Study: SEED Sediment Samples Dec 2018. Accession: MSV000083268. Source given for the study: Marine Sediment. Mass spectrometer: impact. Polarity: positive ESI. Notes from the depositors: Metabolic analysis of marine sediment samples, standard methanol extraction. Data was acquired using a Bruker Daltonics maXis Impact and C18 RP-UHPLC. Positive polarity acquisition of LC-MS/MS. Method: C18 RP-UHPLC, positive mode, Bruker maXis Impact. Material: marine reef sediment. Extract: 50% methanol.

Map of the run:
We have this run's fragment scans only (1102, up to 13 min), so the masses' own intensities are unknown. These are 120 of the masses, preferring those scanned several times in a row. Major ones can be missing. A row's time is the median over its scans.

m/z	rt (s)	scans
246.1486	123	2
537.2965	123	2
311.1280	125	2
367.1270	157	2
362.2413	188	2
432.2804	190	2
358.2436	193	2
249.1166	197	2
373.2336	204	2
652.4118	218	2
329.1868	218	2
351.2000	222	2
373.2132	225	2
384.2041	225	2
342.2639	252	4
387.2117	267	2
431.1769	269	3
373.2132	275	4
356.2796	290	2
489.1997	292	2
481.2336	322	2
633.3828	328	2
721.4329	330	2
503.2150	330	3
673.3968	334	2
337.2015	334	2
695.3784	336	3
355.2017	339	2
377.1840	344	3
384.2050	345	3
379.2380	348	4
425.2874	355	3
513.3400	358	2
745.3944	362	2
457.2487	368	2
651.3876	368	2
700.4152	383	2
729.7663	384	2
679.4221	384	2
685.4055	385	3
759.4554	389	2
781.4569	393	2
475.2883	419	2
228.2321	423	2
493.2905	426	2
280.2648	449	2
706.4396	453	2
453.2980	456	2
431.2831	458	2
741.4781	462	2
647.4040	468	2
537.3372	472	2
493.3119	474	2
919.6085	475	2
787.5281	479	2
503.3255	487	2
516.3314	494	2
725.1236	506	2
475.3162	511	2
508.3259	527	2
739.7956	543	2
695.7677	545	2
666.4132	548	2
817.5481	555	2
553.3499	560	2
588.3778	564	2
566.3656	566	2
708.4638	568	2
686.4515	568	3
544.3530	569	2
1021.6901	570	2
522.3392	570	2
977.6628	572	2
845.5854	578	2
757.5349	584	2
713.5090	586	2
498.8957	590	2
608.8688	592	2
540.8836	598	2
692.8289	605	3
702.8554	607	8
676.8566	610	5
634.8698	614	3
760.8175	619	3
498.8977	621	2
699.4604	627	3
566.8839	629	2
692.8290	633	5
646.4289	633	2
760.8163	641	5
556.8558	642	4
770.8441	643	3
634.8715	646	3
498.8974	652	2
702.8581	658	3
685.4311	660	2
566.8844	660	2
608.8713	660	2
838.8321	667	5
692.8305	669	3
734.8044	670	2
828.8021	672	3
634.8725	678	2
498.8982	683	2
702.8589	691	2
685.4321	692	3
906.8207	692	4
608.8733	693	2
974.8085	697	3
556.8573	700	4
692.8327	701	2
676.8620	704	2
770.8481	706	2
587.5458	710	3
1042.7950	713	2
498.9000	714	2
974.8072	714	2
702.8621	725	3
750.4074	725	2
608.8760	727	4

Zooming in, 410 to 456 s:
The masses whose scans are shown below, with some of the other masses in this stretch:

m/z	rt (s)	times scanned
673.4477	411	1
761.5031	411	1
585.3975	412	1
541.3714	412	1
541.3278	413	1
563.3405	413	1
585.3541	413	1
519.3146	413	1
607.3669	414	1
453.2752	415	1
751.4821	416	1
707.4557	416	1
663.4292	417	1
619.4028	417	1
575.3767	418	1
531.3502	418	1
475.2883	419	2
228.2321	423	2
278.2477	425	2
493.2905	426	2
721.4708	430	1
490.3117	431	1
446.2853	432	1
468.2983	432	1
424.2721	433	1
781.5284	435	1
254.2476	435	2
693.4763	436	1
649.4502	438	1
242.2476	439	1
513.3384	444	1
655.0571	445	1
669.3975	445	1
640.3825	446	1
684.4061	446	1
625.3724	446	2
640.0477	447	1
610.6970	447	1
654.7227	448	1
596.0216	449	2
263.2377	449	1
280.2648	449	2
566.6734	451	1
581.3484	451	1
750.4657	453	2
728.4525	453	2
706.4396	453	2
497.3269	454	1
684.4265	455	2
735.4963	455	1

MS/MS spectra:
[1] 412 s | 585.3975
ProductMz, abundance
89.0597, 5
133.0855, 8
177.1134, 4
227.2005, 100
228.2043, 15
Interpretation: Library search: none. No confident formula. By mass alone: 133.0855 C6H13O3+, 89.0597 C4H9O2+.

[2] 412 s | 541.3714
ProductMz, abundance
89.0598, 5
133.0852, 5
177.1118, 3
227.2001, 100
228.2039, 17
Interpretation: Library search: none. Formula candidates: C28H54NaO8+, score 0.35. By mass alone: 89.0598 C4H9O2+.

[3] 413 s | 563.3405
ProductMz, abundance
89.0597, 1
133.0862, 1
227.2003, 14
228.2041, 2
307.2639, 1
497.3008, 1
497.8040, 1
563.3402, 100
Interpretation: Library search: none. Formula candidates: C26H52NaO11+, score 0.30. By mass alone: 133.0862 C6H13O3+.

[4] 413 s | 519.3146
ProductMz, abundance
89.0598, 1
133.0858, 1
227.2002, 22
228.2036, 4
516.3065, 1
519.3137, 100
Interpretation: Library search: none. Formula candidates: C24H48NaO10+, score 0.17.

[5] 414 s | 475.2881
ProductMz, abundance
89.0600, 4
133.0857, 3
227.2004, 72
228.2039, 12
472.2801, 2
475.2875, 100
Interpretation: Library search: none. Formula candidates: C28H43O4S+, score 0.24. By mass alone: 89.0600 C4H9O2+.

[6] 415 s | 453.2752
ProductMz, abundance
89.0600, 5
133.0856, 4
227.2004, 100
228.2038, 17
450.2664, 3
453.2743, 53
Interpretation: Tentatively Repaglinide, CCOc1cc(CC(=O)NC(CC(C)C)c2ccccc2N2CCCCC2)ccc1C(=O)O (C27H36N2O4, [M+H]+). This scan alone may not settle the call. (p = 0.56).
Structure candidates for C27H36N2O4 [M+H]+, most likely first:
  56% Repaglinide, CCOc1cc(CC(=O)NC(CC(C)C)c2ccccc2N2CCCCC2)ccc1C(=O)O
  44% none of these
Peaks:
  m/z 227.2004 C14H27O2+

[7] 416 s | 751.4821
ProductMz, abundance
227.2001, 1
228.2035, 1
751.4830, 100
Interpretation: Tentatively CCCCCCCCCCCC(=O)OCCOCCOCCOCCOCCOCCOCCOCCOCCOCCOCCOCCO or a related isomer (C36H72O14, [M+Na]+). (p = 0.58).
Peaks:
  m/z 227.2001 C14H27O2+
  m/z 751.4830 precursor

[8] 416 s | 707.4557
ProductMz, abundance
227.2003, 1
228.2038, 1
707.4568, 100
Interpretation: Likely CCCCCCCCCCCC(=O)OCCOCCOCCOCCOCCOCCOCCOCCOCCOCCOCCO or a close isomer (C34H68O13, [M+Na]+). (p = 0.70).
Peaks:
  m/z 227.2003 C14H27O2+
  m/z 707.4568 precursor

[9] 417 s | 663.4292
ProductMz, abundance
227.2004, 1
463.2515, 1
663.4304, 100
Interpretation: Tentatively CCCCCCCCCCCC(=O)OCCOCCOCCOCCOCCOCCOCCOCCOCCOCCO or a related isomer (C32H64O12, [M+Na]+). This scan alone may not settle the call. (p = 0.57).
Peaks:
  m/z 227.2004 C14H27O2+
  m/z 463.2515 C20H40NaO10+
  m/z 663.4304 precursor

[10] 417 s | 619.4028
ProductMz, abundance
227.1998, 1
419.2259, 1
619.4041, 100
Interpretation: C30H60NaO11+; most likely C30H60O11 as [M+Na]+. No structure assigned. (p = 0.72).
Structure candidates for C30H60O11 [M+Na]+, most likely first:
  39% CCCCCCCCCCCC(=O)OCCOCCOCCOCCOCCOCCOCCOCCOCCO
  61% none of these
Peaks:
  m/z 227.1998 C14H27O2+
  m/z 419.2259 C18H36NaO9+
  m/z 619.4041 precursor

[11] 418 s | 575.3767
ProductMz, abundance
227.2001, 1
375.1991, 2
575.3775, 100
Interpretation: Ion formula probably C28H56NaO10+. This scan alone may not settle the call. (p = 0.70).
Structure candidates for C28H56O10 [M+Na]+, most likely first:
  24% CCCCCCCCCCCC(=O)OCCOCCOCCOCCOCCOCCOCCOCCO
  76% none of these
Peaks:
  m/z 227.2001 C14H27O2+
  m/z 375.1991 C16H32NaO8+
  m/z 575.3775 precursor

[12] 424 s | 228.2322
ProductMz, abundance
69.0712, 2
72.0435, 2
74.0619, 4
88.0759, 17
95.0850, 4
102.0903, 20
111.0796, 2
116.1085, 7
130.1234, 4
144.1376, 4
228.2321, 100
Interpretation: Likely Tetradecanamide, CCCCCCCCCCCCCC(N)=O or a close isomer (C14H29NO, [M+H]+). (p = 0.87). Class: Fatty Acyls. This scan alone may not settle the call.
Peaks:
  m/z 72.0435 C3H6NO+
  m/z 88.0759 C4H10NO+
  m/z 95.0850 C7H11+
  m/z 102.0903 C5H12NO+
  m/z 111.0796 C7H11O+
  m/z 130.1234 C7H16NO+
  m/z 144.1376 C8H18NO+
  m/z 228.2321 precursor

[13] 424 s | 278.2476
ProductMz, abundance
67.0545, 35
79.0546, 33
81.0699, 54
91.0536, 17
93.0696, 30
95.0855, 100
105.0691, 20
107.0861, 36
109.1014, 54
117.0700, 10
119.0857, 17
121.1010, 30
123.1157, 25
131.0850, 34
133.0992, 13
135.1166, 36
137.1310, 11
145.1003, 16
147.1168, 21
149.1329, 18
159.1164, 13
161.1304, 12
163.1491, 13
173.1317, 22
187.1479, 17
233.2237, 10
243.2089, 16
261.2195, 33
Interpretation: Composition C18H32NO+; not identified further. (p = 0.98).
Peaks:
  m/z 67.0545 C5H7+
  m/z 79.0546 C6H7+
  m/z 81.0699 C6H9+
  m/z 91.0536 C7H7+
  m/z 93.0696 C7H9+
  m/z 95.0855 C7H11+
  m/z 105.0691 C8H9+
  m/z 107.0861 C8H11+
  m/z 109.1014 C8H13+
  m/z 117.0700 C9H9+
  m/z 119.0857 C9H11+
  m/z 121.1010 C9H13+
  m/z 131.0850 C10H11+
  m/z 135.1166 C10H15+
  m/z 145.1003 C11H13+
  m/z 147.1168 C11H15+
  m/z 149.1329 C11H17+

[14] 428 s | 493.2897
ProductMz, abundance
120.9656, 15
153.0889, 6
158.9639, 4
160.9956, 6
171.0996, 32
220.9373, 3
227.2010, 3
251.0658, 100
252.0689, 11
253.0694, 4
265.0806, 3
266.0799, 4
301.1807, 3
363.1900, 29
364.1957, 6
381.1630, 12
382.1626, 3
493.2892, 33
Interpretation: C22H47NaO8P+; most likely C22H47O8P as [M+Na]+. No structure assigned. (p = 0.82).
Peaks:
  m/z 153.0889 C7H14NaO2+
  m/z 171.0996 C7H16NaO3+
  m/z 251.0658 C7H17NaO6P+
  m/z 363.1900 C15H33NaO6P+
  m/z 493.2892 precursor

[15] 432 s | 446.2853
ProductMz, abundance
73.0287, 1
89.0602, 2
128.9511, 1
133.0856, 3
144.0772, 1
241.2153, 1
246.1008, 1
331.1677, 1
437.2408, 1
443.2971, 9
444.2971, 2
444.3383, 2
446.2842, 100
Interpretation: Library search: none. No confident formula. By mass alone: 133.0856 C6H13O3+, 89.0602 C4H9O2+, 73.0287 C3H5O2+. Commonly read as 133.0856 (polyethylene glycol unit), 89.0602 (polyethylene glycol unit), though other structures fit.

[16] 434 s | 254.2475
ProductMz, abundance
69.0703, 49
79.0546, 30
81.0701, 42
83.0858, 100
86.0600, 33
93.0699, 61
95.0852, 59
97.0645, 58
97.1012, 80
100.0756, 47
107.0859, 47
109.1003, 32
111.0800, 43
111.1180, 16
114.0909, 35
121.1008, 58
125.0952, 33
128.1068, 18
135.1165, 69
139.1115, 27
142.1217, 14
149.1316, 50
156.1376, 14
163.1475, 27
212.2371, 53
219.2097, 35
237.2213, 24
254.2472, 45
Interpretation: C16H32NO+; most likely C16H31NO as [M+H]+. No structure assigned. (p = 0.73). Class: Fatty Acyls.
Peaks:
  m/z 69.0703 C5H9+
  m/z 79.0546 C6H7+
  m/z 81.0701 C6H9+
  m/z 83.0858 C6H11+
  m/z 86.0600 C4H8NO+
  m/z 93.0699 C7H9+
  m/z 95.0852 C7H11+
  m/z 97.0645 C6H9O+
  m/z 97.1012 C7H13+
  m/z 100.0756 C5H10NO+
  m/z 107.0859 C8H11+
  m/z 109.1003 C8H13+
  m/z 111.0800 C7H11O+
  m/z 114.0909 C6H12NO+
  m/z 121.1008 C9H13+
  m/z 125.0952 C8H13O+
  m/z 128.1068 C7H14NO+
  m/z 135.1165 C10H15+
  m/z 139.1115 C9H15O+
  m/z 142.1217 C8H16NO+
  m/z 156.1376 C9H18NO+
  m/z 212.2371 C14H30N+
  m/z 219.2097 C16H27+
  m/z 237.2213 C16H29O+
  m/z 254.2472 precursor

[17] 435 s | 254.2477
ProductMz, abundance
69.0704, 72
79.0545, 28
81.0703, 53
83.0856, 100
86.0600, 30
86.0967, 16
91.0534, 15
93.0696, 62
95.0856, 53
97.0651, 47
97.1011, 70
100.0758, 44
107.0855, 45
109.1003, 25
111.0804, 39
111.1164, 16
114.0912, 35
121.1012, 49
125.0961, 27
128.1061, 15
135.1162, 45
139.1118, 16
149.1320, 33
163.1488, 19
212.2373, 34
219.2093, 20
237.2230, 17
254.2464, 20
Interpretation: C16H32NO+; most likely C16H31NO as [M+H]+. No structure assigned. (p = 0.73). Class: Fatty Acyls.
Peaks:
  m/z 69.0704 C5H9+
  m/z 79.0545 C6H7+
  m/z 81.0703 C6H9+
  m/z 83.0856 C6H11+
  m/z 86.0600 C4H8NO+
  m/z 86.0967 C5H12N+
  m/z 91.0534 C7H7+
  m/z 93.0696 C7H9+
  m/z 95.0856 C7H11+
  m/z 97.0651 C6H9O+
  m/z 97.1011 C7H13+
  m/z 100.0758 C5H10NO+
  m/z 107.0855 C8H11+
  m/z 109.1003 C8H13+
  m/z 111.0804 C7H11O+
  m/z 111.1164 C8H15+
  m/z 114.0912 C6H12NO+
  m/z 121.1012 C9H13+
  m/z 125.0961 C8H13O+
  m/z 128.1061 C7H14NO+
  m/z 135.1162 C10H15+
  m/z 139.1118 C9H15O+
  m/z 212.2373 C14H30N+
  m/z 254.2464 precursor

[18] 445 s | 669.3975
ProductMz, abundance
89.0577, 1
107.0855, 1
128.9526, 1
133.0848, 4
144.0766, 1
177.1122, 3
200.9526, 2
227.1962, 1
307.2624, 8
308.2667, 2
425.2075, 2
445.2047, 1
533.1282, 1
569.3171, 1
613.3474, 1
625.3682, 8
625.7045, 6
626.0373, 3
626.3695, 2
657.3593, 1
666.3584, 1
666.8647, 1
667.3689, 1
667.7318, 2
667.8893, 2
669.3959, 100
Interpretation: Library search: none. No confident formula. By mass alone: 144.0766 C5H10N3O2+, 107.0855 C8H11+.

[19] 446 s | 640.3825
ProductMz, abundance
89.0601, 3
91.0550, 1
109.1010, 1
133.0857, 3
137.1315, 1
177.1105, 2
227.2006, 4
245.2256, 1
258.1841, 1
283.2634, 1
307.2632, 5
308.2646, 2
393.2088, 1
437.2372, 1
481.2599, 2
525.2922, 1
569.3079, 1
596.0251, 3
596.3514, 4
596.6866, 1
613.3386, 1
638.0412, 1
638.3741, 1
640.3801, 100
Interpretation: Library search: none. No confident formula. By mass alone: 133.0857 C6H13O3+, 109.1010 C8H13+, 89.0601 C4H9O2+. Commonly read as 133.0857 (polyethylene glycol unit), 89.0601 (polyethylene glycol unit), though other structures fit.

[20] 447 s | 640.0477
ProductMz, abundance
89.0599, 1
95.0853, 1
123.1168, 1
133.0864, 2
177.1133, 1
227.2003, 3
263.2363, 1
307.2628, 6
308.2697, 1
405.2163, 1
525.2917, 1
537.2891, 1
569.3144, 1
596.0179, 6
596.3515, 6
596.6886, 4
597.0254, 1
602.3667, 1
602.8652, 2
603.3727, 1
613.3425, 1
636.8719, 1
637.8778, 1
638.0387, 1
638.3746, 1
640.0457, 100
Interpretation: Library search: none. No confident formula. By mass alone: 133.0864 C6H13O3+, 123.1168 C9H15+, 95.0853 C7H11+, 89.0599 C4H9O2+. Commonly read as 133.0864 (polyethylene glycol unit), 89.0599 (polyethylene glycol unit), though other structures fit.

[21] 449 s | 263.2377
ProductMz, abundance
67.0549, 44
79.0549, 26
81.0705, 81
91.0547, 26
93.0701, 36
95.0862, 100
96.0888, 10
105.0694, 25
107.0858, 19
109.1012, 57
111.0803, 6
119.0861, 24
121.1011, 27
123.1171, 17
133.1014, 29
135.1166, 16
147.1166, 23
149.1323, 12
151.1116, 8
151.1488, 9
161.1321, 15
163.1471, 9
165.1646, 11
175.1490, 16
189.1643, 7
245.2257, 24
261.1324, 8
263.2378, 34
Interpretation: Composition C18H31O+; not identified further. (p = 1.00).
Peaks:
  m/z 67.0549 C5H7+
  m/z 79.0549 C6H7+
  m/z 81.0705 C6H9+
  m/z 91.0547 C7H7+
  m/z 93.0701 C7H9+
  m/z 95.0862 C7H11+
  m/z 105.0694 C8H9+
  m/z 107.0858 C8H11+
  m/z 109.1012 C8H13+
  m/z 111.0803 C7H11O+
  m/z 119.0861 C9H11+
  m/z 121.1011 C9H13+
  m/z 123.1171 C9H15+
  m/z 133.1014 C10H13+
  m/z 135.1166 C10H15+
  m/z 147.1166 C11H15+
  m/z 149.1323 C11H17+
  m/z 151.1116 C10H15O+
  m/z 151.1488 C11H19+
  m/z 161.1321 C12H17+
  m/z 163.1471 C12H19+
  m/z 189.1643 C14H21+
  m/z 245.2257 C18H29+
  m/z 263.2378 precursor

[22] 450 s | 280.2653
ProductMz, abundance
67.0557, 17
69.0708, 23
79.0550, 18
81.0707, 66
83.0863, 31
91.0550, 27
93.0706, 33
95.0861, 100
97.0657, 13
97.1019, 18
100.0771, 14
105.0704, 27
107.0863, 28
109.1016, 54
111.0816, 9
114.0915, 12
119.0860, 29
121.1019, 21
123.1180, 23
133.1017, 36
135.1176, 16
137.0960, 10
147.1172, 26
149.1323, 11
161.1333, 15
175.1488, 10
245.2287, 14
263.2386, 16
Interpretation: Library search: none. No confident formula. Neutral losses: NH3 to 263.2386, H2O + NH3 to 245.2287. By mass alone: 149.1323 C11H17+, 137.0960 C9H13O+, 114.0915 C6H12NO+, 109.1016 C8H13+.

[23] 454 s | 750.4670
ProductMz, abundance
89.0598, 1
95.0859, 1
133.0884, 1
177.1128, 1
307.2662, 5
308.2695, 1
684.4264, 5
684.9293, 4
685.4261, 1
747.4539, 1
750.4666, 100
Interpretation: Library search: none. No confident formula. By mass alone: 95.0859 C7H11+, 89.0598 C4H9O2+.

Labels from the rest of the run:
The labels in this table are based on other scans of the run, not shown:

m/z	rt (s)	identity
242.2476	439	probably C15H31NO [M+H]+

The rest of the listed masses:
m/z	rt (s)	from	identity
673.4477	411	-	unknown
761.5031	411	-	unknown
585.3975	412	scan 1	unknown
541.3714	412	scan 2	unknown
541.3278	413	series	likely a PEG-type polymer or detergent, in a series 44.026 Da apart in neutral mass
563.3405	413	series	likely a PEG-type polymer or detergent, in a series 44.026 Da apart in neutral mass
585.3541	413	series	likely a PEG-type polymer or detergent, in a series 44.026 Da apart in neutral mass
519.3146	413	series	likely a PEG-type polymer or detergent, in a series 44.026 Da apart in neutral mass
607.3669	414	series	likely a PEG-type polymer or detergent, in a series 44.026 Da apart in neutral mass
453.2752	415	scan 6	tentatively Repaglinide, C27H36N2O4 [M+H]+
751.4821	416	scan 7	tentatively CCCCCCCCCCCC(=O)OCCOCCOCCOCCOCCOCCOCCOCCOCCOCCOCCOCCO or an isomer, C36H72O14 [M+Na]+, usually a lab contaminant
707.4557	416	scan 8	likely CCCCCCCCCCCC(=O)OCCOCCOCCOCCOCCOCCOCCOCCOCCOCCOCCO or an isomer, C34H68O13 [M+Na]+, usually a lab contaminant
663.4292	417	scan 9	tentatively CCCCCCCCCCCC(=O)OCCOCCOCCOCCOCCOCCOCCOCCOCCOCCO or an isomer, C32H64O12 [M+Na]+, usually a lab contaminant
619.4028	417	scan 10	probably C30H60O11 [M+Na]+, in a PEG-type series, so probably a contaminant
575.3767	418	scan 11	tentatively C28H56NaO10+, in a PEG-type series, so probably a contaminant
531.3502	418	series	likely a PEG-type polymer or detergent, in a series 44.026 Da apart in neutral mass
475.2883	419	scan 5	unknown
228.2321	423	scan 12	likely Tetradecanamide or an isomer, C14H29NO [M+H]+, usually a lab contaminant
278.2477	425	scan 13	C18H32NO+
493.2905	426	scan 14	probably C22H47O8P [M+Na]+
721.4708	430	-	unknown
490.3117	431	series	likely a PEG-type polymer or detergent, in a series 44.026 Da apart in neutral mass
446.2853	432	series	likely a PEG-type polymer or detergent, in a series 44.026 Da apart in neutral mass
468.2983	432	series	likely a PEG-type polymer or detergent, in a series 44.026 Da apart in neutral mass
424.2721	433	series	likely a PEG-type polymer or detergent, in a series 44.026 Da apart in neutral mass
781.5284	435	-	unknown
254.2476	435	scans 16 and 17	probably C16H31NO [M+H]+
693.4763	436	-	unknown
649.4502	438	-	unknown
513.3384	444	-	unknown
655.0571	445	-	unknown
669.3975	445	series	likely a PEG-type polymer or detergent, in a series 44.026 Da apart in neutral mass
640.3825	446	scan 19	unknown
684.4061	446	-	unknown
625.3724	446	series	likely a PEG-type polymer or detergent, in a series 44.026 Da apart in neutral mass
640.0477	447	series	likely a PEG-type polymer or detergent, in a series 44.026 Da apart in neutral mass
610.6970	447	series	likely a PEG-type polymer or detergent, in a series 44.026 Da apart in neutral mass
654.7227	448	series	likely a PEG-type polymer or detergent, in a series 44.026 Da apart in neutral mass
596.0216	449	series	likely a PEG-type polymer or detergent, in a series 44.026 Da apart in neutral mass
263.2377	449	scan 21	C18H31O+
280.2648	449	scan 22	unknown
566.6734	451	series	likely a PEG-type polymer or detergent, in a series 44.026 Da apart in neutral mass
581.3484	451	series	likely a PEG-type polymer or detergent, in a series 44.026 Da apart in neutral mass
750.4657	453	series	likely a PEG-type polymer or detergent, in a series 44.026 Da apart in neutral mass
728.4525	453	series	likely a PEG-type polymer or detergent, in a series 44.026 Da apart in neutral mass
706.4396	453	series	likely a PEG-type polymer or detergent, in a series 44.026 Da apart in neutral mass
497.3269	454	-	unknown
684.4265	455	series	likely a PEG-type polymer or detergent, in a series 44.026 Da apart in neutral mass
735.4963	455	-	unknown